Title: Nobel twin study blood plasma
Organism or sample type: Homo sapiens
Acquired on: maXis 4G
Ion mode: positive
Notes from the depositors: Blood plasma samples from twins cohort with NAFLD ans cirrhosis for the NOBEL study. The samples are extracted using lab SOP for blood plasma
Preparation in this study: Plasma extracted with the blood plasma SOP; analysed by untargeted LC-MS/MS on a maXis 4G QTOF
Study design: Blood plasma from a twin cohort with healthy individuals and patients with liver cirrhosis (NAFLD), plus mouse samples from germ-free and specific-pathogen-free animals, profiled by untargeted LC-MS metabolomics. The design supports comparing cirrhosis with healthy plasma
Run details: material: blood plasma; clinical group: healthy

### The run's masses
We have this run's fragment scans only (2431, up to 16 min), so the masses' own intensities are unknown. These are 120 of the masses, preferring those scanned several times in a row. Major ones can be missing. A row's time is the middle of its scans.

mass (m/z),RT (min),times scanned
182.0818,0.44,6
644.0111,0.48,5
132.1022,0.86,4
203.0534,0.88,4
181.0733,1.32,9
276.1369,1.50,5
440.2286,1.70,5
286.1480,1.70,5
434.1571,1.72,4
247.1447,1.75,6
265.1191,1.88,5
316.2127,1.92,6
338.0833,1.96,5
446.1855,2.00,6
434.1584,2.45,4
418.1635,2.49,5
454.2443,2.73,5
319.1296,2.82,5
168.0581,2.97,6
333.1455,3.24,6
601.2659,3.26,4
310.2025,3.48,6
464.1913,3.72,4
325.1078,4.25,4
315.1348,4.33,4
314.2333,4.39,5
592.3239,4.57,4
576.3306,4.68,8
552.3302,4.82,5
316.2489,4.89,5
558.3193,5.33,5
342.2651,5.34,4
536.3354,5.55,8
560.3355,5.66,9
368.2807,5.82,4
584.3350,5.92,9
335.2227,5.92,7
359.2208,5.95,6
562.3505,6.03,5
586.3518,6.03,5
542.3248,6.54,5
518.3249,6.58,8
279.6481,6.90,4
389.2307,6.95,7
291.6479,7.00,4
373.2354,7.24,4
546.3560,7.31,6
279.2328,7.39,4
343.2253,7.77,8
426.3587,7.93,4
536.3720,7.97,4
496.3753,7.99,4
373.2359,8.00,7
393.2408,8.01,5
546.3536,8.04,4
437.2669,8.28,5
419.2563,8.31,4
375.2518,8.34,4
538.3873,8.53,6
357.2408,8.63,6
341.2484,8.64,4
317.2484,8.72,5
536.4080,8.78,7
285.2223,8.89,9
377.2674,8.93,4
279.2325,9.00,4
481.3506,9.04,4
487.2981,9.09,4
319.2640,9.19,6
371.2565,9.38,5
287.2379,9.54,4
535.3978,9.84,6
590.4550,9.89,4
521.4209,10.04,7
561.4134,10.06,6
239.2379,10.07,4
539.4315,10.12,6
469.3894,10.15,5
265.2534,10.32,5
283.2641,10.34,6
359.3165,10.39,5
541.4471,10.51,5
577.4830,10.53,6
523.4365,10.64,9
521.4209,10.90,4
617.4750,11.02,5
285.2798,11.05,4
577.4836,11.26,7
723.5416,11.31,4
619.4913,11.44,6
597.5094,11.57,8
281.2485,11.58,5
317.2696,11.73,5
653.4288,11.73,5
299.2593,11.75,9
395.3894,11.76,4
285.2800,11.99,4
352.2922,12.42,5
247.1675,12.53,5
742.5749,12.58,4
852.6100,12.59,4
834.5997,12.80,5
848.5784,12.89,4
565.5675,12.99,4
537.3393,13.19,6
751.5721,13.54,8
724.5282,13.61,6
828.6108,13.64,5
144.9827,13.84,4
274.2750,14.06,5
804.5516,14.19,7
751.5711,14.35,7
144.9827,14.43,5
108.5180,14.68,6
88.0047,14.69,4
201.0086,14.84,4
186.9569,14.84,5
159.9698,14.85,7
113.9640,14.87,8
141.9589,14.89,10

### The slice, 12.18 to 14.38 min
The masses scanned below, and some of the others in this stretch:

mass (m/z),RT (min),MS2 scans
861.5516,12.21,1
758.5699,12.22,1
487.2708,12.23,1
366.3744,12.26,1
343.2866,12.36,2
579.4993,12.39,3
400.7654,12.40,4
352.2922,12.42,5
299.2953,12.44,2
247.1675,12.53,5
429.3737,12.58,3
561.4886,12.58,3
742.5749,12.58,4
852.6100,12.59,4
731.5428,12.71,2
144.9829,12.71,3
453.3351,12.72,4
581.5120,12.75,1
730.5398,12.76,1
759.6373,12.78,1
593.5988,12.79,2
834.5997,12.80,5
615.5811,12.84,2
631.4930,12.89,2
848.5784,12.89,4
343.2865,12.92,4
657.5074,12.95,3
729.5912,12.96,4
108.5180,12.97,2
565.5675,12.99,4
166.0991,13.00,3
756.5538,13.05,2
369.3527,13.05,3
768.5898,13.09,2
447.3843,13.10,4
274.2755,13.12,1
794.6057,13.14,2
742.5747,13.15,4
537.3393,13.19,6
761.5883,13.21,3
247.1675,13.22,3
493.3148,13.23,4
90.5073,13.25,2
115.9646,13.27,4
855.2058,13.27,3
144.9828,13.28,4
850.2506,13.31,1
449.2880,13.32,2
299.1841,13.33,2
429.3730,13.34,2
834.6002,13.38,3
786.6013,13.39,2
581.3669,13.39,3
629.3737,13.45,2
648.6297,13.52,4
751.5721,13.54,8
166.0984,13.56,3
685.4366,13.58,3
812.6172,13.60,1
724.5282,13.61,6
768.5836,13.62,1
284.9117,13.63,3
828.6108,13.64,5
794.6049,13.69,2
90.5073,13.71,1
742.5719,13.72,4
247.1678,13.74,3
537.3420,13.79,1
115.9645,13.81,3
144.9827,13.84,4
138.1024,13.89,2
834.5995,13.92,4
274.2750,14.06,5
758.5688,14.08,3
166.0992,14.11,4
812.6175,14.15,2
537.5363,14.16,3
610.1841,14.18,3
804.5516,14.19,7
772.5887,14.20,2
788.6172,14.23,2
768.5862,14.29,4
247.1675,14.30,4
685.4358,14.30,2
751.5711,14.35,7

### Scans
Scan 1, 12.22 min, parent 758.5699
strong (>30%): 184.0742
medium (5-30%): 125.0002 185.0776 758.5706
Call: Tentatively the lipid PC 34:2 (C42H80NO8P, [M+H]+). Estimated probability 0.54.
Peak assignments: 125.0002 C2H6O4P+; 184.0742 C5H15NO4P+; 758.5706 precursor

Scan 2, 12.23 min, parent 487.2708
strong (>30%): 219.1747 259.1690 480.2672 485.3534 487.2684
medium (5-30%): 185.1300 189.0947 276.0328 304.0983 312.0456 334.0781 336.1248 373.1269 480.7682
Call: Best ion formula, uncertain: C28H39O7+. Much of the strong signal is not assigned to this ion.

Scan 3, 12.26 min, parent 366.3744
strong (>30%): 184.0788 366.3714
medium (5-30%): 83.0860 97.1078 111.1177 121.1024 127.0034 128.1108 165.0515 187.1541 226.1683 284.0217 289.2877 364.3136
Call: The ion is C24H48NO+. A better scan would help confirm this.

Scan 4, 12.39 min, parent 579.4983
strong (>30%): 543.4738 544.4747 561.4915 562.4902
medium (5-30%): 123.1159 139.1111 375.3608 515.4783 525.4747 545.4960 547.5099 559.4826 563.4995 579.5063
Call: Best ion formula, uncertain: C36H67O5+. A better scan would help confirm this.

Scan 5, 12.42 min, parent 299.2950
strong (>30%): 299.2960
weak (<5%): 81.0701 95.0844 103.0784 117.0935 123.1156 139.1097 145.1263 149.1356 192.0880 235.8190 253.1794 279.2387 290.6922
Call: Best ion formula, uncertain: C19H39O2+.

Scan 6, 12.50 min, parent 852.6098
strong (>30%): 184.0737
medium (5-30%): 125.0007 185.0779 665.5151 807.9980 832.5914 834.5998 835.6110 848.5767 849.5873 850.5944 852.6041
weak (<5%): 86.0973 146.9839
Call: Likely formula C48H86NO9P ([M+H]+, ion C48H87NO9P+). Estimated probability 0.82. Class: Glycerophospholipids.
Peak assignments: 125.0007 C2H6O4P+; 146.9839 C4H4O4P+; 184.0737 C5H15NO4P+; 665.5151 C36H74O8P+; 834.5998 C48H85NO8P+ (H2O lost); 852.6041 precursor

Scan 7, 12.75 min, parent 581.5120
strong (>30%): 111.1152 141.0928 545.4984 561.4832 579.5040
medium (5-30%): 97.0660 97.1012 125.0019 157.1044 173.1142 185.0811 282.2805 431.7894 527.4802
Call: Neutral losses: 3 H2O to 527.4802. Fragments with one fitting formula: 97.1012 C7H13+, 97.0660 C6H9O+. No formula scored well. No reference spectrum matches.

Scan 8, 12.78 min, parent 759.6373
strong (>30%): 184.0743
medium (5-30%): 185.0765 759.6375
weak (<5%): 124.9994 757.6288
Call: Lipid: SM 38:1;O2 (C43H87N2O6P, [M+H]+).
Peak assignments: 184.0743 C5H15NO4P+; 759.6375 precursor

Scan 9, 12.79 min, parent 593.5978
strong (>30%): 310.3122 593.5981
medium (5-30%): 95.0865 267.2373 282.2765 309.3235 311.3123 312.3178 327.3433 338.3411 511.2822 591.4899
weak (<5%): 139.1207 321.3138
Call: Tentatively CCCCCCCCCCCCCCCCCC(=O)NCCNC(=O)CCCCCCCCCCCCCCCCC or a related isomer (C38H76N2O2, [M+H]+). Estimated probability 0.70. Class: Fatty Acyls.
Peak assignments: 95.0865 C7H11+; 310.3122 C20H40NO+; 338.3411 C22H44NO+; 593.5981 precursor

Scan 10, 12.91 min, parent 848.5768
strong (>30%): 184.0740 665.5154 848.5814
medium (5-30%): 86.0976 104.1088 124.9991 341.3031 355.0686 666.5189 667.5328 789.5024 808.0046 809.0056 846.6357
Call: Tentatively the lipid PC 40:7;O (C48H82NO9P, [M+H]+). A better scan would help confirm this. Estimated probability 0.69.
Peak assignments: 86.0976 C5H12N+; 184.0740 C5H15NO4P+; 848.5814 precursor

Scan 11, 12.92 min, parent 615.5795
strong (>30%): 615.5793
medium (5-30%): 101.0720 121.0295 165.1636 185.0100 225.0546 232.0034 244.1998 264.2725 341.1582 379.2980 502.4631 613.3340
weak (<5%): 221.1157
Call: Comes out with scan 9, and the two masses fit one molecule, C38H76N2O2, as [M+H]+ there and [M+Na]+ here. That would make the ion C38H76N2NaO2+.

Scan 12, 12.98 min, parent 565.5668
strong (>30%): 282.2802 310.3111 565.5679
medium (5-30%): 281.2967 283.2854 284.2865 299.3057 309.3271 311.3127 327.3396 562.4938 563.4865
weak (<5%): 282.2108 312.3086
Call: Likely N-[2-(hexadecanoylamino)ethyl]octadecanamide, CCCCCCCCCCCCCCCCCC(=O)NCCNC(=O)CCCCCCCCCCCCCCC or a close isomer (C36H72N2O2, [M+H]+). Estimated probability 0.72.
Peak assignments: 281.2967 C18H37N2+; 282.2802 C18H36NO+; 299.3057 C18H39N2O+; 309.3271 C20H41N2+; 310.3111 C20H40NO+; 327.3396 C20H43N2O+; 565.5679 precursor

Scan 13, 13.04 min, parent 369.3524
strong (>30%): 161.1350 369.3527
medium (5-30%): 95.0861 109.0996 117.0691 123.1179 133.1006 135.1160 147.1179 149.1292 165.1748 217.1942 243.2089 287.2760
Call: Best ion formula, uncertain: C27H45+.

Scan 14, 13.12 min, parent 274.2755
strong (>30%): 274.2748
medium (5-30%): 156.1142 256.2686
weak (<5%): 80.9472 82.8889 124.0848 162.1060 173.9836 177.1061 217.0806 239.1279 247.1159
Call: The ion is C16H36NO2+. A better scan would help confirm this.

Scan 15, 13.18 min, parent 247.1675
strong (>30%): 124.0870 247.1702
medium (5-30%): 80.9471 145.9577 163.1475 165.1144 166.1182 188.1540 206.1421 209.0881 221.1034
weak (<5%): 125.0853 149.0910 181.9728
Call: Best ion formula, uncertain: C12H19N6+. A better scan would help confirm this. Estimated probability 0.90.
Peak assignments: 124.0870 C6H10N3+; 165.1144 C8H13N4+ (C4H6N2 lost)

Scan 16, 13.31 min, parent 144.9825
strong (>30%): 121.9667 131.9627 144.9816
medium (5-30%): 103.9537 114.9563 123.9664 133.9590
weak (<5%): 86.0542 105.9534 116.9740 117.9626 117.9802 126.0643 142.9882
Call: Likely inorganic or metal-containing ion. Estimated probability 0.80.

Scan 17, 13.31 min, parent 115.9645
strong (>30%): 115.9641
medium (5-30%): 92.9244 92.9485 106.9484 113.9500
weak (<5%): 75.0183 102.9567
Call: Likely inorganic or metal-containing ion. Estimated probability 0.65.

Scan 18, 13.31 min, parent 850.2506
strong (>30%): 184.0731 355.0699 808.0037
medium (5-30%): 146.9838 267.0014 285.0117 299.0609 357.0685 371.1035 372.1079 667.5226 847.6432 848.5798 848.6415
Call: Likely siloxane background ion. A better scan would help confirm this. Estimated probability 0.93.

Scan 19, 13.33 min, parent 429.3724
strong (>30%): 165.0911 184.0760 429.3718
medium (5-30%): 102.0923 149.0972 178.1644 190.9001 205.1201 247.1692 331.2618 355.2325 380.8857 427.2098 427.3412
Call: Fragments with one fitting formula: 149.0972 C10H13O+, 102.0923 C5H12NO+. No formula scored well. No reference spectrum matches.

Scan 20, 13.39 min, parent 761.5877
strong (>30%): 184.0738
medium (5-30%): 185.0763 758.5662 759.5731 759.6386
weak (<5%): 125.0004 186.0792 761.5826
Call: Tentatively the lipid PC 34:1 (C42H82NO8P, [M+H]+). The selected precursor is its M+1 isotope peak. Estimated probability 0.63.

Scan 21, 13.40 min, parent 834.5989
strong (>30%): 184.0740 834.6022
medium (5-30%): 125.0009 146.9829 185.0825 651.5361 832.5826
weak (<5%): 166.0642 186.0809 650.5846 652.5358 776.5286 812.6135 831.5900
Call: Likely formula C48H84NO8P ([M+H]+, ion C48H85NO8P+). Estimated probability 0.74. Class: Glycerophospholipids.
Peak assignments: 125.0009 C2H6O4P+; 184.0740 C5H15NO4P+; 834.6022 precursor

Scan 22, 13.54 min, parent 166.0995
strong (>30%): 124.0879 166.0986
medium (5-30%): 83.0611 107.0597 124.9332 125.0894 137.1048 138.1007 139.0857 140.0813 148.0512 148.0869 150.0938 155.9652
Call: Neutral losses: C2H2O to 124.0879. Fragments with one fitting formula: 83.0611 C4H7N2+. No formula scored well. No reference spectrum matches.

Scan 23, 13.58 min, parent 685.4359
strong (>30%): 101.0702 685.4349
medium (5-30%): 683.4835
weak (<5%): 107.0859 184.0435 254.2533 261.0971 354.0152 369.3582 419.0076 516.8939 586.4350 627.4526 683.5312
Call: The ion is C42H63NaO4P+. This ion alone may not settle the call.

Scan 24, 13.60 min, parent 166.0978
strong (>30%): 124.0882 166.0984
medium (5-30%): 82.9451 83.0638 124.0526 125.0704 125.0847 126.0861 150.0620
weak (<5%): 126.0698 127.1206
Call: The ion is C8H12N3O+. A better scan would help confirm this.

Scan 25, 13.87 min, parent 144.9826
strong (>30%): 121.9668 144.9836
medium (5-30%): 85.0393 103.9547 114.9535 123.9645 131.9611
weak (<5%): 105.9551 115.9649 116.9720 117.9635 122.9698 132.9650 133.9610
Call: Likely inorganic or metal-containing ion. Estimated probability 0.80.

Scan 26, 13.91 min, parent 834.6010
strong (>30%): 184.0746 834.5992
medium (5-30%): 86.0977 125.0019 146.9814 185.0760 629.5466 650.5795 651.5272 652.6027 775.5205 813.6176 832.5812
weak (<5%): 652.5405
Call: Likely the lipid PC 40:6 (C48H84NO8P, [M+H]+). Estimated probability 0.88.
Peak assignments: 184.0746 C5H15NO4P+; 652.6027 C44H78NO2+; 834.5992 precursor

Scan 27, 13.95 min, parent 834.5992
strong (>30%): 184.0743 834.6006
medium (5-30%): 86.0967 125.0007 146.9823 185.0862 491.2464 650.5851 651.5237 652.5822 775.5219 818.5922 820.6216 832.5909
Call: Likely the lipid PC 40:6 (C48H84NO8P, [M+H]+). Estimated probability 0.86.
Peak assignments: 86.0967 C5H12N+; 125.0007 C2H6O4P+; 184.0743 C5H15NO4P+; 834.6006 precursor

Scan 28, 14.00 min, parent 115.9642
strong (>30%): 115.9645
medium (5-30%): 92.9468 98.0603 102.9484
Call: Likely inorganic or metal-containing ion. A better scan would help confirm this. Estimated probability 0.77.

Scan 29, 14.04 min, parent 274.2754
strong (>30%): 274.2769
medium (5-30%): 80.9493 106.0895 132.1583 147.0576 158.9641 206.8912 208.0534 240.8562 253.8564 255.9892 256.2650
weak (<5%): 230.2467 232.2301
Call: Neutral losses: H2O to 256.2650. No formula scored well. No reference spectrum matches.

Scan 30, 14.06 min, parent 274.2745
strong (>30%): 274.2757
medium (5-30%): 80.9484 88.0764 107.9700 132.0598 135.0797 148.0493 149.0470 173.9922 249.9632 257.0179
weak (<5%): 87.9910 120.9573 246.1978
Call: Best ion formula, uncertain: C16H36NO2+. A better scan would help confirm this.

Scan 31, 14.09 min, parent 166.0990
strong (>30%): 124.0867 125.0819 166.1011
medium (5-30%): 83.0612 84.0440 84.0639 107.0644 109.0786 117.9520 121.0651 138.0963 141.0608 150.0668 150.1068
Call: Fragments with one fitting formula: 124.0867 C6H10N3+, 84.0440 C4H6NO+, 83.0612 C4H7N2+. No formula scored well. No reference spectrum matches.

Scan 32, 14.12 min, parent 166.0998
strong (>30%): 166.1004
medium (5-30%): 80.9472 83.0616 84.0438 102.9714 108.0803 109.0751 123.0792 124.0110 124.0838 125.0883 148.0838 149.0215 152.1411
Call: No formula scored well. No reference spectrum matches.

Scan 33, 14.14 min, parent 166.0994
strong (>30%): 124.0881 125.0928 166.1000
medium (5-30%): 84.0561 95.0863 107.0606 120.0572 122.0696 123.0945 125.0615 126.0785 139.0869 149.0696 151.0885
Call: Neutral losses: C2H2O to 124.0881, HNCO to 123.0945, C2H6O to 120.0572. Fragments with one fitting formula: 107.0606 C6H7N2+, 95.0863 C7H11+. No formula scored well. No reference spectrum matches.

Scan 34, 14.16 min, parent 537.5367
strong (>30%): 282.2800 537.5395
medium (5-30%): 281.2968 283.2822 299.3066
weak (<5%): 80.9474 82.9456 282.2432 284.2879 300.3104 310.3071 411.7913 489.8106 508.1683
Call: Likely formula C34H68N2O2 ([M+H]+, ion C34H69N2O2+). A better scan would help confirm this. Estimated probability 0.77.
Chance of each structure for C34H68N2O2 [M+H]+: N-[2-(hexadecanoylamino)ethyl]hexadecanamide, CCCCCCCCCCCCCCCC(=O)NCCNC(=O)CCCCCCCCCCCCCCC: 0.24; 2-hexyl-N-[2-(2-hexyldecanoylamino)ethyl]decanamide, CCCCCCCCC(CCCCCC)C(=O)NCCNC(=O)C(CCCCCC)CCCCCCCC: 0.05; none of these: 0.71
Peak assignments: 281.2968 C18H37N2+; 282.2800 C18H36NO+; 299.3066 C18H39N2O+; 537.5395 precursor

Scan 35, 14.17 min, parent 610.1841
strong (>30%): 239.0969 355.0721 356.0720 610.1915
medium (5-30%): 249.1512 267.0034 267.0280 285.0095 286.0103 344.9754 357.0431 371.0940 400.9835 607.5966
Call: Likely siloxane background ion. A better scan would help confirm this. Estimated probability 0.92.

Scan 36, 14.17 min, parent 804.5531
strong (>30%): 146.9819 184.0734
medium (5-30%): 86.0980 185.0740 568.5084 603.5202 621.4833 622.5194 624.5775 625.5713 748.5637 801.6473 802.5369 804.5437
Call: Likely the lipid PC 38:7 (C46H78NO8P, [M+H]+). Estimated probability 0.78.
Peak assignments: 184.0734 C5H15NO4P+; 568.5084 C38H66NO2+; 748.5637 C44H79NO6P+ (C2O2 lost)

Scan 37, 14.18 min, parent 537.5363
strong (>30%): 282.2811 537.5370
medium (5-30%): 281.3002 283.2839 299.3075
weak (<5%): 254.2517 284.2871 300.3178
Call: Likely formula C34H68N2O2 ([M+H]+, ion C34H69N2O2+). A better scan would help confirm this. Estimated probability 0.77.
Chance of each structure for C34H68N2O2 [M+H]+: N-[2-(hexadecanoylamino)ethyl]hexadecanamide, CCCCCCCCCCCCCCCC(=O)NCCNC(=O)CCCCCCCCCCCCCCC: 0.24; 2-hexyl-N-[2-(2-hexyldecanoylamino)ethyl]decanamide, CCCCCCCCC(CCCCCC)C(=O)NCCNC(=O)C(CCCCCC)CCCCCCCC: 0.05; none of these: 0.71
Peak assignments: 282.2811 C18H36NO+; 299.3075 C18H39N2O+; 537.5370 precursor

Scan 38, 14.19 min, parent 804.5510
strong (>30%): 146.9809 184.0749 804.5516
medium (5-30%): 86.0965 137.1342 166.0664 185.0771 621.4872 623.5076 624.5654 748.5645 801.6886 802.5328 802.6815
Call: Best ion formula, uncertain: C46H79NO8P+.

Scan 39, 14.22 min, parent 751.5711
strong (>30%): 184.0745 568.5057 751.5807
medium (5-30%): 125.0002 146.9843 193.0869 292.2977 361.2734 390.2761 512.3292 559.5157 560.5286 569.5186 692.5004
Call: Tentatively the lipid SM 38:5;O2 (C43H79N2O6P, [M+H]+). A better scan would help confirm this. Estimated probability 0.61.
Peak assignments: 125.0002 C2H6O4P+; 146.9843 C4H4O4P+; 184.0745 C5H15NO4P+; 193.0869 C11H13O3+; 361.2734 C23H37O3+; 390.2761 C20H41NO4P+; 692.5004 C40H71NO6P+ (C3H9N lost); 751.5807 precursor

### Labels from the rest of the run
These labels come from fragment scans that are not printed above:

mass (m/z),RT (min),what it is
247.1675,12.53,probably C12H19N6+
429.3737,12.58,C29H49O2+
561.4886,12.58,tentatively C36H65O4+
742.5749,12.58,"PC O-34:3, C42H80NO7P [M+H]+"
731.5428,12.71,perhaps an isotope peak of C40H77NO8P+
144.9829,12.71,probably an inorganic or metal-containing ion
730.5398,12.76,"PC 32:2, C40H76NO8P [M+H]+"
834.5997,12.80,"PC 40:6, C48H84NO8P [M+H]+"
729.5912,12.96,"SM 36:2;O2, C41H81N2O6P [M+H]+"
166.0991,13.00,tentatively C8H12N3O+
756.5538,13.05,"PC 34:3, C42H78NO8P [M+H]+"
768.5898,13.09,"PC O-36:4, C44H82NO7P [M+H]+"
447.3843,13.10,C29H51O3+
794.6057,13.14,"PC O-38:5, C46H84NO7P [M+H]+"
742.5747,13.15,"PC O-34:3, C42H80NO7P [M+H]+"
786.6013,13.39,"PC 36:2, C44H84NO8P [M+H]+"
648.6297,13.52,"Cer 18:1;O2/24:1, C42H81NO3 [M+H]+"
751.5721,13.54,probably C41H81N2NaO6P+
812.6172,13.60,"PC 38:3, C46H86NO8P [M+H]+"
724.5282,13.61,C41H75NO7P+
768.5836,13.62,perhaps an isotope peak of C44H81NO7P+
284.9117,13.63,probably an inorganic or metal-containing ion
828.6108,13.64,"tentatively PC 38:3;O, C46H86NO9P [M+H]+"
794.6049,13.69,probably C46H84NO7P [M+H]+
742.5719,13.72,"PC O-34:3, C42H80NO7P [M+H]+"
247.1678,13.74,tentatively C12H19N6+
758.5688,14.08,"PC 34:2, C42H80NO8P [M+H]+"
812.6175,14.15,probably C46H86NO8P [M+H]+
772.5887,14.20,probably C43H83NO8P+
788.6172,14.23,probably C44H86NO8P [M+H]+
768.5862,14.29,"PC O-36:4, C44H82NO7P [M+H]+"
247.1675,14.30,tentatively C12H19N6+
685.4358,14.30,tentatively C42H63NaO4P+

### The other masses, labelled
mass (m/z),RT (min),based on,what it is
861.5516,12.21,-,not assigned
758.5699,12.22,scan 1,"tentatively PC 34:2, C42H80NO8P [M+H]+"
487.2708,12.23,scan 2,tentatively C28H39O7+ (the spectrum may be mixed)
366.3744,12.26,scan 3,probably C24H48NO+
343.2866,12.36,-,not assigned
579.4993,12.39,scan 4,tentatively C36H67O5+
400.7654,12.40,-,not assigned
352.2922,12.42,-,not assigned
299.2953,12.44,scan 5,tentatively C19H39O2+
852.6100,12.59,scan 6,probably C48H86NO9P [M+H]+
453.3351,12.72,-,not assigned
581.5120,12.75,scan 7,not assigned
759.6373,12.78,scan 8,"SM 38:1;O2, C43H87N2O6P [M+H]+"
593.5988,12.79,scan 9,"tentatively CCCCCCCCCCCCCCCCCC(=O)NCCNC(=O)CCCCCCCCCCCCCCCCC or an isomer, C38H76N2O2 [M+H]+, usually a lab contaminant"
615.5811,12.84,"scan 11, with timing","probably [M+Na]+ of the molecule that gives 593.5988 (C38H76N2O2), usually a lab contaminant"
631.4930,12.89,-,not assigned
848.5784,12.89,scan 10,"tentatively PC 40:7;O, C48H82NO9P [M+H]+"
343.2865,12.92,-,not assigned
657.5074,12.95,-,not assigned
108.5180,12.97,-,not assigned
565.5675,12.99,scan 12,"likely N-[2-(hexadecanoylamino)ethyl]octadecanamide or an isomer, C36H72N2O2 [M+H]+, usually a lab contaminant"
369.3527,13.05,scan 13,tentatively C27H45+
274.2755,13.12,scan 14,probably C16H36NO2+
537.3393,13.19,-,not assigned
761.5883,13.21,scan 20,perhaps an isotope peak of C42H83NO8P+
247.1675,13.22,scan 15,tentatively C12H19N6+
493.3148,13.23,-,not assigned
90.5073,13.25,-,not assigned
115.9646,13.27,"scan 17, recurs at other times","probably an inorganic or metal-containing ion (perhaps background, or a peak's tail)"
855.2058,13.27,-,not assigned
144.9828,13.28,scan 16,probably an inorganic or metal-containing ion
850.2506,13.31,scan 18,probably a siloxane background ion
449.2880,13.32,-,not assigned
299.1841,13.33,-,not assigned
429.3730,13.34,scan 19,not assigned
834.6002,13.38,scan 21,probably C48H84NO8P [M+H]+
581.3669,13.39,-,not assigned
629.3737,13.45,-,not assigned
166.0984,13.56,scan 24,probably C8H12N3O+
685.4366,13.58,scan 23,probably C42H63NaO4P+
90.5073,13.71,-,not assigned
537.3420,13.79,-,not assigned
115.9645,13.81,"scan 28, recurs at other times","probably an inorganic or metal-containing ion (perhaps background, or a peak's tail)"
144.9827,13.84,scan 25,probably an inorganic or metal-containing ion
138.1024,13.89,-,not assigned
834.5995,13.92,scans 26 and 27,"likely PC 40:6, C48H84NO8P [M+H]+"
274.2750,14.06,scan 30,tentatively C16H36NO2+
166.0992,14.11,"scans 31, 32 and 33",not assigned
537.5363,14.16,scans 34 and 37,probably C34H68N2O2 [M+H]+
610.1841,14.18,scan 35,probably a siloxane background ion
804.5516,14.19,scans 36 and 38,"likely PC 38:7, C46H78NO8P [M+H]+"
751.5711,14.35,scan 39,"tentatively SM 38:5;O2, C43H79N2O6P [M+H]+"

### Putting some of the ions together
- At 12.79 min, 2 masses probably come from one molecule, tentatively CCCCCCCCCCCCCCCCCC(=O)NCCNC(=O)CCCCCCCCCCCCCCCCC or an isomer (C38H76N2O2), usually a lab contaminant: 593.5988 [M+H]+ and 615.5811 [M+Na]+.